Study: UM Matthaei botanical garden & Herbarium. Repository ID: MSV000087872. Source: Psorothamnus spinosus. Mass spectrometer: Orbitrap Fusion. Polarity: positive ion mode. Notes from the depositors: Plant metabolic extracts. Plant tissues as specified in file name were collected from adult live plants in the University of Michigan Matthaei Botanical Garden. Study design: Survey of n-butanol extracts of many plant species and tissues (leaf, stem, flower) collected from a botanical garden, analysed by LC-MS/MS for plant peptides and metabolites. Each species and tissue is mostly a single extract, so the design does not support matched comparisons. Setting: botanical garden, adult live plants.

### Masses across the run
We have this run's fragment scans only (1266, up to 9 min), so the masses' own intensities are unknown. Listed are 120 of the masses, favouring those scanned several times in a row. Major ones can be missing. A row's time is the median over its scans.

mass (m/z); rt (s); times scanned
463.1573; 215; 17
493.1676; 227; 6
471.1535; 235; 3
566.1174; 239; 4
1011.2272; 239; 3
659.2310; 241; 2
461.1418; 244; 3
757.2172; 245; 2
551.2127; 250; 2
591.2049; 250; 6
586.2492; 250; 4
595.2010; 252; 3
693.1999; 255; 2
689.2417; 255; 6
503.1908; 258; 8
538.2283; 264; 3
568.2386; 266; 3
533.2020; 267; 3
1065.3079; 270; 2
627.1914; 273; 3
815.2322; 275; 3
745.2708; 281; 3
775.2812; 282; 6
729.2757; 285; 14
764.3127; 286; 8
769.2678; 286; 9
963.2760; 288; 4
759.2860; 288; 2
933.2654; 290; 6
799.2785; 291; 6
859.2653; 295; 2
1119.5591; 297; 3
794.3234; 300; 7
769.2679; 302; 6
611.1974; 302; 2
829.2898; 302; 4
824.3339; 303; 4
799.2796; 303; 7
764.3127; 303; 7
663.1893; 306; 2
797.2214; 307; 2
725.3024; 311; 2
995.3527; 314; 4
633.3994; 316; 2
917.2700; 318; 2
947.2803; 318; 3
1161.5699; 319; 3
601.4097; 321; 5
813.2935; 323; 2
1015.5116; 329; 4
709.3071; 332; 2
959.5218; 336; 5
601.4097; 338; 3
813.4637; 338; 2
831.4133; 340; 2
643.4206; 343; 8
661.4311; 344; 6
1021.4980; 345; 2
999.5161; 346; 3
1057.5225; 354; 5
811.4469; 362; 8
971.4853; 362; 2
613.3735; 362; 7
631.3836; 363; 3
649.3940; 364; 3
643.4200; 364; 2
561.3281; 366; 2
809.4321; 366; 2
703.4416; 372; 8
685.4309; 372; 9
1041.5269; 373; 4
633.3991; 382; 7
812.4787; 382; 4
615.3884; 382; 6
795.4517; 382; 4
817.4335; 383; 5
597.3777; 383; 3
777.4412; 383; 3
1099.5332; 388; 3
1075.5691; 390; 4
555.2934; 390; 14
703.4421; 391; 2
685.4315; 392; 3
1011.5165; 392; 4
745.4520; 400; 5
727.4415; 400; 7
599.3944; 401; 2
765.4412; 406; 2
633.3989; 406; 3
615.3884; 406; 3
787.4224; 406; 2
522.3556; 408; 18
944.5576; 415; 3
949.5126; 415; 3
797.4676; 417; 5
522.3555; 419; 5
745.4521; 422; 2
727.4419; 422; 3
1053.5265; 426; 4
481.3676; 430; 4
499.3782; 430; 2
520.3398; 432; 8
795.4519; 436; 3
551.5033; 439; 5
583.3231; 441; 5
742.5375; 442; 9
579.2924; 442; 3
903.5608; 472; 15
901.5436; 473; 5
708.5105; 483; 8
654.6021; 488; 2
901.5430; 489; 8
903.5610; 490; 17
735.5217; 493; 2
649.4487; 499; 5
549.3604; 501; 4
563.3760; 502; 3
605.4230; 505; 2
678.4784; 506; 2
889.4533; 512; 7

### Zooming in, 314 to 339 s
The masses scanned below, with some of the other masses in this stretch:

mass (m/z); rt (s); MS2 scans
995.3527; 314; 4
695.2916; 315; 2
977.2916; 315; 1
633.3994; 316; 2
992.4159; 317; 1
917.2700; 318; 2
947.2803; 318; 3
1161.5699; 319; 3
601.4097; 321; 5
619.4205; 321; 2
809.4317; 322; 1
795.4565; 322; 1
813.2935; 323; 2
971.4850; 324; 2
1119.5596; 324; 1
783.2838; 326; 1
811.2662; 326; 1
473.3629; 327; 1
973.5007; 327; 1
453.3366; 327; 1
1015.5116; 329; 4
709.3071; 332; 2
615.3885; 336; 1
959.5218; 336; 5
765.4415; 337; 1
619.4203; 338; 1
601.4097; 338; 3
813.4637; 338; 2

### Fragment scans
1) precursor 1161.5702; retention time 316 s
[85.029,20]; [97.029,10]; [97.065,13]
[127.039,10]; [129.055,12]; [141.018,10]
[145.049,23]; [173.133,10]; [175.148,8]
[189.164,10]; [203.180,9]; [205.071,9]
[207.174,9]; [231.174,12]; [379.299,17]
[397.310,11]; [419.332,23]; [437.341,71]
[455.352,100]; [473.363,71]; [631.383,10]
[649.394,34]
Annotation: C56H89O25+; most likely C56H88O25 as [M+H]+. No structure assigned.
Annotated peaks: 85.029 C4H5O2+ | 97.029 C5H5O2+ | 97.065 C6H9O+ | 127.039 C6H7O3+ | 129.055 C6H9O3+ | 141.018 C6H5O4+ | 145.049 C6H9O4+ | 173.133 C13H17+ | 175.148 C13H19+ | 189.164 C14H21+ | 203.180 C15H23+ | 205.071 C8H13O6+ | 207.174 C14H23O+ | 231.174 C16H23O+ | 379.299 C27H39O+ | 397.310 C27H41O2+ | 419.332 C30H43O+ | 437.341 C30H45O2+ | 455.352 C30H47O3+ | 473.363 C30H49O4+ | 649.394 C36H57O10+

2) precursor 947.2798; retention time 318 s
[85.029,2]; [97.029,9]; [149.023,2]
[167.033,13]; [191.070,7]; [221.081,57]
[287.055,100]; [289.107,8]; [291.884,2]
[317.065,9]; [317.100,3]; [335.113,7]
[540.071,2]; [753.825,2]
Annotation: Best ion formula, uncertain: C44H51O23+. Class: Flavonoids.
Annotated peaks: 97.029 C5H5O2+ | 167.033 C8H7O4+ | 191.070 C11H11O3+ | 221.081 C12H13O4+ | 287.055 C15H11O6+ | 289.107 C16H17O5+ | 317.065 C16H13O7+ | 335.113 C17H19O7+

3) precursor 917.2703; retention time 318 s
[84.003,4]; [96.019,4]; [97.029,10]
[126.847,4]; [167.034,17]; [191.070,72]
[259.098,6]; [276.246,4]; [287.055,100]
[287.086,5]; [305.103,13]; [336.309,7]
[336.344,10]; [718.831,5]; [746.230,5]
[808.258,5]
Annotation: Composition C43H49O22+; not identified further. Class: Flavonoids.
Annotated peaks: 97.029 C5H5O2+ | 167.034 C8H7O4+ | 191.070 C11H11O3+ | 259.098 C15H15O4+ | 287.055 C15H11O6+ | 305.103 C16H17O6+

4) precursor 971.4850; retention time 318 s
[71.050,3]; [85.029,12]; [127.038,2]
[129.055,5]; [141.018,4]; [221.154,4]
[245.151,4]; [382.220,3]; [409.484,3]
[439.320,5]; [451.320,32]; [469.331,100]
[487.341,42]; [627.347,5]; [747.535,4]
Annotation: [M+H]+ of C48H74O20; a weak lead is CC1OC(OC2C(OC3C(OC4CCC5(C)C(CCC6(C)C5CC=C5C7CC(C)(C(=O)O)CC(=O)C7(C)CCC56C)C4(C)CO)OC(C(=O)O)C(O)C3O)OC(CO)C(O)C2O)C(O)C(O)C1O or something close to it.
Annotated peaks: 85.029 C4H5O2+ | 129.055 C6H9O3+ | 141.018 C6H5O4+ | 221.154 C14H21O2+ | 439.320 C29H43O3+ | 451.320 C30H43O3+ | 469.331 C30H45O4+ | 487.341 C30H47O5+

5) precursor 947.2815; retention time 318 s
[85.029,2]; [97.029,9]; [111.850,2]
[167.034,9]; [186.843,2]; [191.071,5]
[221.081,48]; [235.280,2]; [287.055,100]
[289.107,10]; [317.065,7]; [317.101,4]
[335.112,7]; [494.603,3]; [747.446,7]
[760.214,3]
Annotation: C44H51O23+; most likely C44H50O23 as [M+H]+. No structure assigned. Class: Flavonoids.
Annotated peaks: 97.029 C5H5O2+ | 167.034 C8H7O4+ | 191.071 C11H11O3+ | 221.081 C12H13O4+ | 287.055 C15H11O6+ | 289.107 C16H17O5+ | 317.065 C16H13O7+ | 335.112 C17H19O7+

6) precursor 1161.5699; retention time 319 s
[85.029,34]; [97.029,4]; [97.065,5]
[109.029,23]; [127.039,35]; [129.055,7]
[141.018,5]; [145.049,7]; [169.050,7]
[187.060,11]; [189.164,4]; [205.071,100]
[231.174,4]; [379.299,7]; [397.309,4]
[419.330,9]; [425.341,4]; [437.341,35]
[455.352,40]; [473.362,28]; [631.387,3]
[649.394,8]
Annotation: C56H89O25+; most likely C56H88O25 as [M+H]+. No structure assigned. Class: Prenol lipids.
Annotated peaks: 85.029 C4H5O2+ | 97.029 C5H5O2+ | 97.065 C6H9O+ | 109.029 C6H5O2+ | 127.039 C6H7O3+ | 129.055 C6H9O3+ | 141.018 C6H5O4+ | 145.049 C6H9O4+ | 169.050 C8H9O4+ | 187.060 C8H11O5+ | 189.164 C14H21+ | 205.071 C8H13O6+ | 231.174 C16H23O+ | 379.299 C27H39O+ | 419.330 C30H43O+ | 437.341 C30H45O2+ | 455.352 C30H47O3+ | 473.362 C30H49O4+ | 649.394 C36H57O10+

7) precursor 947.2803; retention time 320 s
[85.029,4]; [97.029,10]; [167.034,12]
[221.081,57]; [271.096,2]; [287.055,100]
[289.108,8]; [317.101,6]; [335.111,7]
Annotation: Best ion formula, uncertain: C44H51O23+.
Annotated peaks: 97.029 C5H5O2+ | 167.034 C8H7O4+ | 221.081 C12H13O4+ | 287.055 C15H11O6+ | 289.108 C16H17O5+ | 317.101 C17H17O6+ | 335.111 C17H19O7+

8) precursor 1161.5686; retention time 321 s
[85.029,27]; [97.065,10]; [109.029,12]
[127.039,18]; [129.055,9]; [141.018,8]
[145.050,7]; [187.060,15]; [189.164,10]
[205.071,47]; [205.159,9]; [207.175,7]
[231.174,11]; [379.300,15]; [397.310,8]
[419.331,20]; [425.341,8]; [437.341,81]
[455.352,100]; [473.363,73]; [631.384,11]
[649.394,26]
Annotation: C56H89O25+; most likely C56H88O25 as [M+H]+. No structure assigned. Class: Prenol lipids.
Annotated peaks: 85.029 C4H5O2+ | 97.065 C6H9O+ | 109.029 C6H5O2+ | 127.039 C6H7O3+ | 129.055 C6H9O3+ | 141.018 C6H5O4+ | 145.050 C6H9O4+ | 187.060 C8H11O5+ | 189.164 C14H21+ | 205.071 C8H13O6+ | 205.159 C14H21O+ | 207.175 C14H23O+ | 231.174 C16H23O+ | 379.300 C27H39O+ | 397.310 C27H41O2+ | 419.331 C30H43O+ | 425.341 C29H45O2+ | 437.341 C30H45O2+ | 455.352 C30H47O3+ | 473.363 C30H49O4+ | 649.394 C36H57O10+

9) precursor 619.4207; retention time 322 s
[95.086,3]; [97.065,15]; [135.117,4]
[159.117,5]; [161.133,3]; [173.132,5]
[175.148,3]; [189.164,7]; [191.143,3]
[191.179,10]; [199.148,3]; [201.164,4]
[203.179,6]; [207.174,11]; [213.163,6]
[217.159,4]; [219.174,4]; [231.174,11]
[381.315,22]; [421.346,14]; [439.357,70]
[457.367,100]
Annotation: Composition C36H59O8+; not identified further. Class: Prenol lipids.
Annotated peaks: 97.065 C6H9O+ | 159.117 C12H15+ | 173.132 C13H17+ | 189.164 C14H21+ | 191.179 C14H23+ | 203.179 C15H23+ | 207.174 C14H23O+ | 213.163 C16H21+ | 219.174 C15H23O+ | 231.174 C16H23O+ | 381.315 C27H41O+ | 421.346 C30H45O+ | 439.357 C30H47O2+ | 457.367 C30H49O3+

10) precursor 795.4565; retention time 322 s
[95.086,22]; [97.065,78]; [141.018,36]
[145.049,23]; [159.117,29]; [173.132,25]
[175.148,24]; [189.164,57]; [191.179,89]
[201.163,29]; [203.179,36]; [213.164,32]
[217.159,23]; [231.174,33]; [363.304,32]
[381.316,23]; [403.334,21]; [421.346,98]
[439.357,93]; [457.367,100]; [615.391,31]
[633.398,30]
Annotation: [M+H]+ of C42H66O14; a weak lead is CC1(C)CC(=O)C2(C)CCC3(C)C(=CCC4C5(C)CCC(OC6OC(C(=O)O)C(O)C(O)C6OC6OC(CO)C(O)C(O)C6O)C(C)(CO)C5CCC43C)C2C1 or something close to it. A better scan would help confirm this.
Annotated peaks: 95.086 C7H11+ | 97.065 C6H9O+ | 141.018 C6H5O4+ | 145.049 C6H9O4+ | 159.117 C12H15+ | 173.132 C13H17+ | 175.148 C13H19+ | 189.164 C14H21+ | 191.179 C14H23+ | 201.163 C15H21+ | 203.179 C15H23+ | 213.164 C16H21+ | 217.159 C15H21O+ | 231.174 C16H23O+ | 363.304 C27H39+ | 381.316 C27H41O+ | 403.334 C30H43+ | 421.346 C30H45O+ | 439.357 C30H47O2+ | 457.367 C30H49O3+ | 615.391 C36H55O8+ | 633.398 C36H57O9+

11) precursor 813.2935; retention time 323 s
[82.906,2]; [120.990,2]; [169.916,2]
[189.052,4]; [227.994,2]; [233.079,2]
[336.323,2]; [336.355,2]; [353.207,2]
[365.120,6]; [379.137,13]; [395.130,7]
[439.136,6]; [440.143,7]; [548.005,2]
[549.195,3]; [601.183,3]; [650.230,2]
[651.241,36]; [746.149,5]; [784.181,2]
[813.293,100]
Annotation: C39H50NaO17+; most likely C39H50O17 as [M+Na]+. No structure assigned. Class: Lignan glycosides.
Annotated peaks: 120.990 C4H2NaO3+ | 189.052 C9H10NaO3+ | 233.079 C11H14NaO4+ | 365.120 C16H22NaO8+ | 379.137 C17H24NaO8+ | 439.136 C22H24NaO8+ | 651.241 C33H40NaO12+ | 813.293 C39H50NaO17+ precursor
Candidates for C39H50O17 [M+Na]+, with the chance of each: COc1cc(C2OCC3C(c4cc(OC)c(OC(CO)Cc5cc(OC)c(OC6OC(CO)C(O)C(O)C6O)c(OC)c5)c(OC)c4)OCC23)cc(OC)c1O (in silico) (9%) | COc1cc(C2OCC3C(c4cc(OC)c(OC(CO)Cc5ccc(OC)c(OC6OC(CO)C(O)C(O)C6O)c5OC)c(OC)c4)OCC23)cc(OC)c1O (in silico) (6%) | COc1cc(C2OCC3C(c4cc(OC)c(OC(C)C(O)c5cc(OC)c(OC6OC(CO)C(O)C(O)C6O)c(OC)c5)c(OC)c4)OCC23)cc(OC)c1O (in silico) (4%) | none of these (81%)

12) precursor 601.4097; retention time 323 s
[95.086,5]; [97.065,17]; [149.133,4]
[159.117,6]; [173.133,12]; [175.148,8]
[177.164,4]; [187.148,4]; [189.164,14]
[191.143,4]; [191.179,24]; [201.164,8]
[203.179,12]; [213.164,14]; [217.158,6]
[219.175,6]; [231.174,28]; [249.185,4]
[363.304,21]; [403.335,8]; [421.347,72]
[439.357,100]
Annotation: Composition C36H57O7+; not identified further.
Annotated peaks: 95.086 C7H11+ | 97.065 C6H9O+ | 149.133 C11H17+ | 159.117 C12H15+ | 173.133 C13H17+ | 175.148 C13H19+ | 177.164 C13H21+ | 189.164 C14H21+ | 191.179 C14H23+ | 201.164 C15H21+ | 203.179 C15H23+ | 213.164 C16H21+ | 217.158 C15H21O+ | 219.175 C15H23O+ | 231.174 C16H23O+ | 249.185 C16H25O2+ | 363.304 C27H39+ | 403.335 C30H43+ | 421.347 C30H45O+ | 439.357 C30H47O2+

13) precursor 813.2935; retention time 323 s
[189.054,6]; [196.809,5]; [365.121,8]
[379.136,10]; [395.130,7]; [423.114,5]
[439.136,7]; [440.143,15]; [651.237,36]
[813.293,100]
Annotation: C39H50NaO17+; most likely C39H50O17 as [M+Na]+. No structure assigned. Class: Lignan glycosides.
Annotated peaks: 189.054 C11H9O3+ | 365.121 C16H22NaO8+ | 379.136 C17H24NaO8+ | 439.136 C22H24NaO8+ | 813.293 C39H50NaO17+ precursor
Candidates for C39H50O17 [M+Na]+, with the chance of each: COc1cc(C2OCC3C(c4cc(OC)c(OC(CO)Cc5cc(OC)c(OC6OC(CO)C(O)C(O)C6O)c(OC)c5)c(OC)c4)OCC23)cc(OC)c1O (in silico) (9%) | COc1cc(C2OCC3C(c4cc(OC)c(OC(CO)Cc5ccc(OC)c(OC6OC(CO)C(O)C(O)C6O)c5OC)c(OC)c4)OCC23)cc(OC)c1O (in silico) (6%) | COc1cc(C2OCC3C(c4cc(OC)c(OC(C)C(O)c5cc(OC)c(OC6OC(CO)C(O)C(O)C6O)c(OC)c5)c(OC)c4)OCC23)cc(OC)c1O (in silico) (4%) | none of these (81%)

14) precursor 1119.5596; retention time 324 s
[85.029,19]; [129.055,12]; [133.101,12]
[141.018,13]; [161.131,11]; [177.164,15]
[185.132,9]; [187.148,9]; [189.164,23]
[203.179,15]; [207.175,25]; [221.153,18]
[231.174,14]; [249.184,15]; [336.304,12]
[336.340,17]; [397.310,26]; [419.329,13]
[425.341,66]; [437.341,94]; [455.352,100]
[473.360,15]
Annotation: [M+H]+ of C54H86O24; a weak lead is Lablaboside B, CC1OC(OC2C(OC3C(OC4CCC5(C)C(CCC6(C)C5CC=C5C7CC(C)(C)CCC7(C(=O)OC7OC(CO)C(O)C(O)C7O)CCC56C)C4(C)CO)OC(C(=O)O)C(O)C3O)OC(CO)C(O)C2O)C(O)C(O)C1O or something close to it.
Annotated peaks: 85.029 C4H5O2+ | 129.055 C6H9O3+ | 133.101 C10H13+ | 141.018 C6H5O4+ | 177.164 C13H21+ | 185.132 C14H17+ | 187.148 C14H19+ | 189.164 C14H21+ | 203.179 C15H23+ | 207.175 C14H23O+ | 221.153 C14H21O2+ | 231.174 C16H23O+ | 249.184 C16H25O2+ | 397.310 C27H41O2+ | 419.329 C30H43O+ | 425.341 C29H45O2+ | 437.341 C30H45O2+ | 455.352 C30H47O3+

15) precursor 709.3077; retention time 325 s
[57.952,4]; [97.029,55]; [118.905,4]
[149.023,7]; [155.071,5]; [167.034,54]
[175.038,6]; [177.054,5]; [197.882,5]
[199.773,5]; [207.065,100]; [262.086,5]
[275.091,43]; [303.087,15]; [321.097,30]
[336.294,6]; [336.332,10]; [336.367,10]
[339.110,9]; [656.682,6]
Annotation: C35H49O15+; most likely C35H48O15 as [M+H]+. No structure assigned.
Annotated peaks: 97.029 C5H5O2+ | 149.023 C8H5O3+ | 155.071 C8H11O3+ | 167.034 C8H7O4+ | 207.065 C11H11O4+ | 275.091 C15H15O5+ | 303.087 C16H15O6+ | 321.097 C16H17O7+
Candidates for C35H48O15 [M+H]+, with the chance of each: COc1cc(C=CC(=O)OCC2(O)COC(OC3C(OC(C)C=CC4C(C)=CC(=O)CC4(C)C)OC(CO)C(O)C3O)C2O)cc(OC)c1O (in silico) (15%) | none of these (85%)

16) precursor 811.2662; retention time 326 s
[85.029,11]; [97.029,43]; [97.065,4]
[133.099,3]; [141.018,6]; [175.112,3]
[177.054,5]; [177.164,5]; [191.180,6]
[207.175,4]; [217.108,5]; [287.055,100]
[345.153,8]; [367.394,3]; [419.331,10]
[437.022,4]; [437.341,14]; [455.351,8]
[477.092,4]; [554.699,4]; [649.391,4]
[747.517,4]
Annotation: Best ion formula, uncertain: C37H47O20+.
Annotated peaks: 85.029 C4H5O2+ | 97.029 C5H5O2+ | 97.065 C6H9O+ | 141.018 C6H5O4+ | 177.054 C10H9O3+ | 177.164 C13H21+ | 191.180 C14H23+ | 217.108 C10H17O5+ | 287.055 C15H11O6+ | 345.153 C16H25O8+

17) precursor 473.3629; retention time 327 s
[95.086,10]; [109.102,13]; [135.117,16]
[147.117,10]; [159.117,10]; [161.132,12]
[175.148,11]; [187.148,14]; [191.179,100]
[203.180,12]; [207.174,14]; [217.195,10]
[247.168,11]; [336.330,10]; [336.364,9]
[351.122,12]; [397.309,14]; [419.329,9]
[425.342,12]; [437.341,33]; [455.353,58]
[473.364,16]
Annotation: Composition C30H49O4+; not identified further.
Annotated peaks: 95.086 C7H11+ | 109.102 C8H13+ | 135.117 C10H15+ | 147.117 C11H15+ | 159.117 C12H15+ | 161.132 C12H17+ | 175.148 C13H19+ | 187.148 C14H19+ | 191.179 C14H23+ | 203.180 C15H23+ | 207.174 C14H23O+ | 217.195 C16H25+ | 397.309 C27H41O2+ loss of C3H8O2 | 425.342 C29H45O2+ loss of CH4O2 | 437.341 C30H45O2+ loss of 2 H2O | 455.353 C30H47O3+ loss of H2O | 473.364 C30H49O4+ precursor

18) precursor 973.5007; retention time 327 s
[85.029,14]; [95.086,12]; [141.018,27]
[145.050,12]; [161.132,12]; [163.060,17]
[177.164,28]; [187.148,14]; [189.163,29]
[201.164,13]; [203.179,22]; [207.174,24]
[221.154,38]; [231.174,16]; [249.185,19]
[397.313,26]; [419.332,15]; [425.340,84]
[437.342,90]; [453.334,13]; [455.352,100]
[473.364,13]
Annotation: [M+H]+ of C48H76O20; a weak lead is CC1(C)CCC2(C(=O)OC3OC(CO)C(O)C(O)C3O)CCC3(C)C(=CCC4C5(C)CCC(OC6OC(C(=O)O)C(O)C(O)C6OC6OC(CO)C(O)C(O)C6O)C(C)(CO)C5CCC43C)C2C1 or something close to it.
Annotated peaks: 85.029 C4H5O2+ | 95.086 C7H11+ | 141.018 C6H5O4+ | 145.050 C6H9O4+ | 161.132 C12H17+ | 163.060 C6H11O5+ | 177.164 C13H21+ | 187.148 C14H19+ | 189.163 C14H21+ | 201.164 C15H21+ | 203.179 C15H23+ | 207.174 C14H23O+ | 221.154 C14H21O2+ | 231.174 C16H23O+ | 249.185 C16H25O2+ | 419.332 C30H43O+ | 425.340 C29H45O2+ | 437.342 C30H45O2+ | 455.352 C30H47O3+ | 473.364 C30H49O4+

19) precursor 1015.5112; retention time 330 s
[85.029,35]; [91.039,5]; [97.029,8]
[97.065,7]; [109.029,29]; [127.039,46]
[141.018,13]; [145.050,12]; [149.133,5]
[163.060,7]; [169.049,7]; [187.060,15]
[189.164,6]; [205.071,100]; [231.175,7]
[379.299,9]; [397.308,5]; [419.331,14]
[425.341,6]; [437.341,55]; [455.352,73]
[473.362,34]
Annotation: C50H79O21+; most likely C50H78O21 as [M+H]+. No structure assigned.
Annotated peaks: 85.029 C4H5O2+ | 91.039 C3H7O3+ | 97.029 C5H5O2+ | 97.065 C6H9O+ | 109.029 C6H5O2+ | 127.039 C6H7O3+ | 141.018 C6H5O4+ | 145.050 C6H9O4+ | 149.133 C11H17+ | 163.060 C6H11O5+ | 169.049 C8H9O4+ | 187.060 C8H11O5+ | 189.164 C14H21+ | 205.071 C8H13O6+ | 231.175 C16H23O+ | 379.299 C27H39O+ | 419.331 C30H43O+ | 425.341 C29H45O2+ | 437.341 C30H45O2+ | 455.352 C30H47O3+ | 473.362 C30H49O4+

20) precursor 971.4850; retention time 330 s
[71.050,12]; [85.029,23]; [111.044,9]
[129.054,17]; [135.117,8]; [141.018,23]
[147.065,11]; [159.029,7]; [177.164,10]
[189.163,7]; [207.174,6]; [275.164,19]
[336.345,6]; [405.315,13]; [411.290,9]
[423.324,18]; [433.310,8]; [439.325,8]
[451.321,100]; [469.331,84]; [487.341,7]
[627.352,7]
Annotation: [M+H]+ of C48H74O20; a weak lead is CC1OC(OC2C(OC3C(OC4CCC5(C)C(CCC6(C)C5CC=C5C7CC(C)(C(=O)O)CC(=O)C7(C)CCC56C)C4(C)CO)OC(C(=O)O)C(O)C3O)OC(CO)C(O)C2O)C(O)C(O)C1O or something close to it.
Annotated peaks: 71.050 C4H7O+ | 85.029 C4H5O2+ | 111.044 C6H7O2+ | 129.054 C6H9O3+ | 135.117 C10H15+ | 141.018 C6H5O4+ | 147.065 C6H11O4+ | 159.029 C6H7O5+ | 177.164 C13H21+ | 189.163 C14H21+ | 207.174 C14H23O+ | 275.164 C17H23O3+ | 405.315 C29H41O+ | 411.290 C27H39O3+ | 433.310 C30H41O2+ | 439.325 C22H47O8+ | 451.321 C30H43O3+ | 469.331 C30H45O4+ | 487.341 C30H47O5+ | 627.352 C36H51O9+

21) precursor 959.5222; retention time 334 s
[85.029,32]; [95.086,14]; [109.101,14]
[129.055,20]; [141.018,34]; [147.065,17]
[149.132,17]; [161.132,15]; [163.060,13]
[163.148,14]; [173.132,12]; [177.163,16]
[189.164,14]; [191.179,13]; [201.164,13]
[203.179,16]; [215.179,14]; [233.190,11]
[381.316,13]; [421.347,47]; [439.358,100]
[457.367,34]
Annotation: C48H79O19+; most likely C48H78O19 as [M+H]+. No structure assigned.
Annotated peaks: 85.029 C4H5O2+ | 95.086 C7H11+ | 109.101 C8H13+ | 129.055 C6H9O3+ | 141.018 C6H5O4+ | 147.065 C6H11O4+ | 149.132 C11H17+ | 161.132 C12H17+ | 163.060 C6H11O5+ | 163.148 C12H19+ | 173.132 C13H17+ | 177.163 C13H21+ | 189.164 C14H21+ | 191.179 C14H23+ | 201.164 C15H21+ | 203.179 C15H23+ | 215.179 C16H23+ | 233.190 C16H25O+ | 381.316 C27H41O+ | 421.347 C30H45O+ | 439.358 C30H47O2+ | 457.367 C30H49O3+
Candidates for C48H78O19 [M+H]+, with the chance of each: CC1OC(OC2C(OC3C(OC4CCC5(C)C(CCC6(C)C5CC=C5C7CC(C)(CO)CC(O)C7(C)CCC56C)C4(C)CO)OC(C(=O)O)C(O)C3O)OC(CO)C(O)C2O)C(O)C(O)C1O (20%) | soyasaponin A3, CC1OC(OC2C(OC3C(OC4CCC5(C)C(CCC6(C)C5CC=C5C7CC(C)(C)C(O)C(O)C7(C)CCC56C)C4(C)CO)OC(C(=O)O)C(O)C3O)OC(CO)C(O)C2O)C(O)C(O)C1O (10%) | none of these (70%)

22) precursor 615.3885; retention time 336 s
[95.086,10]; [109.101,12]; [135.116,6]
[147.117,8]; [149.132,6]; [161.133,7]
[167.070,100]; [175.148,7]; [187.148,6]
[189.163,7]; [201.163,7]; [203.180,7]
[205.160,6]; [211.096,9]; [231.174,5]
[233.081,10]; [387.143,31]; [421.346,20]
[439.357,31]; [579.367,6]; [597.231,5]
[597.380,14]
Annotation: Best ion formula, uncertain: C36H55O8+.
Annotated peaks: 95.086 C7H11+ | 109.101 C8H13+ | 135.116 C10H15+ | 147.117 C11H15+ | 149.132 C11H17+ | 161.133 C12H17+ | 167.070 C9H11O3+ | 175.148 C13H19+ | 187.148 C14H19+ | 189.163 C14H21+ | 201.163 C15H21+ | 203.180 C15H23+ | 205.160 C14H21O+ | 211.096 C11H15O4+ | 231.174 C16H23O+ | 233.081 C13H13O4+ | 387.143 C21H23O7+ | 421.346 C30H45O+ | 439.357 C30H47O2+ | 579.367 C36H51O6+ loss of 2 H2O | 597.380 C36H53O7+ loss of H2O

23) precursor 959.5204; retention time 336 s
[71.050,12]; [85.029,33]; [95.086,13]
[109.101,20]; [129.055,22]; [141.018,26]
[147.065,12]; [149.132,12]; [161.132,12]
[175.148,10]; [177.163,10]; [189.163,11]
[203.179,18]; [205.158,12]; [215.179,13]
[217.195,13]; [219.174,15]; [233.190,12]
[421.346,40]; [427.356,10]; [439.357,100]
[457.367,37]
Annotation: C48H79O19+; most likely C48H78O19 as [M+H]+. No structure assigned.
Annotated peaks: 71.050 C4H7O+ | 85.029 C4H5O2+ | 95.086 C7H11+ | 109.101 C8H13+ | 129.055 C6H9O3+ | 141.018 C6H5O4+ | 147.065 C6H11O4+ | 149.132 C11H17+ | 161.132 C12H17+ | 175.148 C13H19+ | 177.163 C13H21+ | 189.163 C14H21+ | 203.179 C15H23+ | 205.158 C14H21O+ | 215.179 C16H23+ | 217.195 C16H25+ | 219.174 C15H23O+ | 233.190 C16H25O+ | 421.346 C30H45O+ | 427.356 C29H47O2+ | 439.357 C30H47O2+ | 457.367 C30H49O3+
Candidates for C48H78O19 [M+H]+, with the chance of each: CC1OC(OC2C(OC3C(OC4CCC5(C)C(CCC6(C)C5CC=C5C7CC(C)(CO)CC(O)C7(C)CCC56C)C4(C)CO)OC(C(=O)O)C(O)C3O)OC(CO)C(O)C2O)C(O)C(O)C1O (20%) | soyasaponin A3, CC1OC(OC2C(OC3C(OC4CCC5(C)C(CCC6(C)C5CC=C5C7CC(C)(C)C(O)C(O)C7(C)CCC56C)C4(C)CO)OC(C(=O)O)C(O)C3O)OC(CO)C(O)C2O)C(O)C(O)C1O (10%) | none of these (70%)

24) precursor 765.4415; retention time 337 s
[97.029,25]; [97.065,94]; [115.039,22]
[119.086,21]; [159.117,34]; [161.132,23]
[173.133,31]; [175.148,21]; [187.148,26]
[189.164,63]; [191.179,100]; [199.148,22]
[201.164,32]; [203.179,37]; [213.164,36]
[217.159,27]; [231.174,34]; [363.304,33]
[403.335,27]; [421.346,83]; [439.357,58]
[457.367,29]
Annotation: C41H65O13+; most likely C41H64O13 as [M+H]+. No structure assigned.
Annotated peaks: 97.029 C5H5O2+ | 97.065 C6H9O+ | 115.039 C5H7O3+ | 119.086 C9H11+ | 159.117 C12H15+ | 161.132 C12H17+ | 173.133 C13H17+ | 175.148 C13H19+ | 187.148 C14H19+ | 189.164 C14H21+ | 191.179 C14H23+ | 199.148 C15H19+ | 201.164 C15H21+ | 203.179 C15H23+ | 213.164 C16H21+ | 217.159 C15H21O+ | 231.174 C16H23O+ | 363.304 C27H39+ | 403.335 C30H43+ | 421.346 C30H45O+ | 439.357 C30H47O2+ | 457.367 C30H49O3+

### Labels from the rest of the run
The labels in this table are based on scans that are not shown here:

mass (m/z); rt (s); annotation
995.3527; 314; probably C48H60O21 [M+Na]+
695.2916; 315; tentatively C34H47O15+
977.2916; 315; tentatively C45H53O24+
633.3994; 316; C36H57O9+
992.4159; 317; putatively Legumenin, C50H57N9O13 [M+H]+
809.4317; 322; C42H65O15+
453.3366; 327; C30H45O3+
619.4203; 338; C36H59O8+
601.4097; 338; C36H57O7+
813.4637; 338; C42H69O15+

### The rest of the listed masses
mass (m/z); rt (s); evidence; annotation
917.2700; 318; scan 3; C43H49O22+
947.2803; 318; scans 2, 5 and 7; probably C44H50O23 [M+H]+
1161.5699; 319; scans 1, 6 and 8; probably C56H88O25 [M+H]+
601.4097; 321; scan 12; C36H57O7+
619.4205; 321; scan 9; C36H59O8+
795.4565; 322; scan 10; tentatively CC1(C)CC(=O)C2(C)CCC3(C)C(=CCC4C5(C)CCC(OC6OC(C(=O)O)C(O)C(O)C6OC6OC(CO)C(O)C(O)C6O)C(C)(CO)C5CCC43C)C2C1 or an isomer, C42H66O14 [M+H]+
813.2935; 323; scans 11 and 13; probably C39H50O17 [M+Na]+
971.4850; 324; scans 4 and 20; tentatively CC1OC(OC2C(OC3C(OC4CCC5(C)C(CCC6(C)C5CC=C5C7CC(C)(C(=O)O)CC(=O)C7(C)CCC56C)C4(C)CO)OC(C(=O)O)C(O)C3O)OC(CO)C(O)C2O)C(O)C(O)C1O or an isomer, C48H74O20 [M+H]+
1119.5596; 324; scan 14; tentatively Lablaboside B or an isomer, C54H86O24 [M+H]+
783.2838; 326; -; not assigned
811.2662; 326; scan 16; tentatively C37H47O20+
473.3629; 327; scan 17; C30H49O4+
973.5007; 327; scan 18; tentatively CC1(C)CCC2(C(=O)OC3OC(CO)C(O)C(O)C3O)CCC3(C)C(=CCC4C5(C)CCC(OC6OC(C(=O)O)C(O)C(O)C6OC6OC(CO)C(O)C(O)C6O)C(C)(CO)C5CCC43C)C2C1 or an isomer, C48H76O20 [M+H]+
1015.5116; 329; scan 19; probably C50H78O21 [M+H]+
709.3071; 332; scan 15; probably C35H48O15 [M+H]+
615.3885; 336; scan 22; tentatively C36H55O8+
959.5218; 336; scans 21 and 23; probably C48H78O19 [M+H]+
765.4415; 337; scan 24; probably C41H64O13 [M+H]+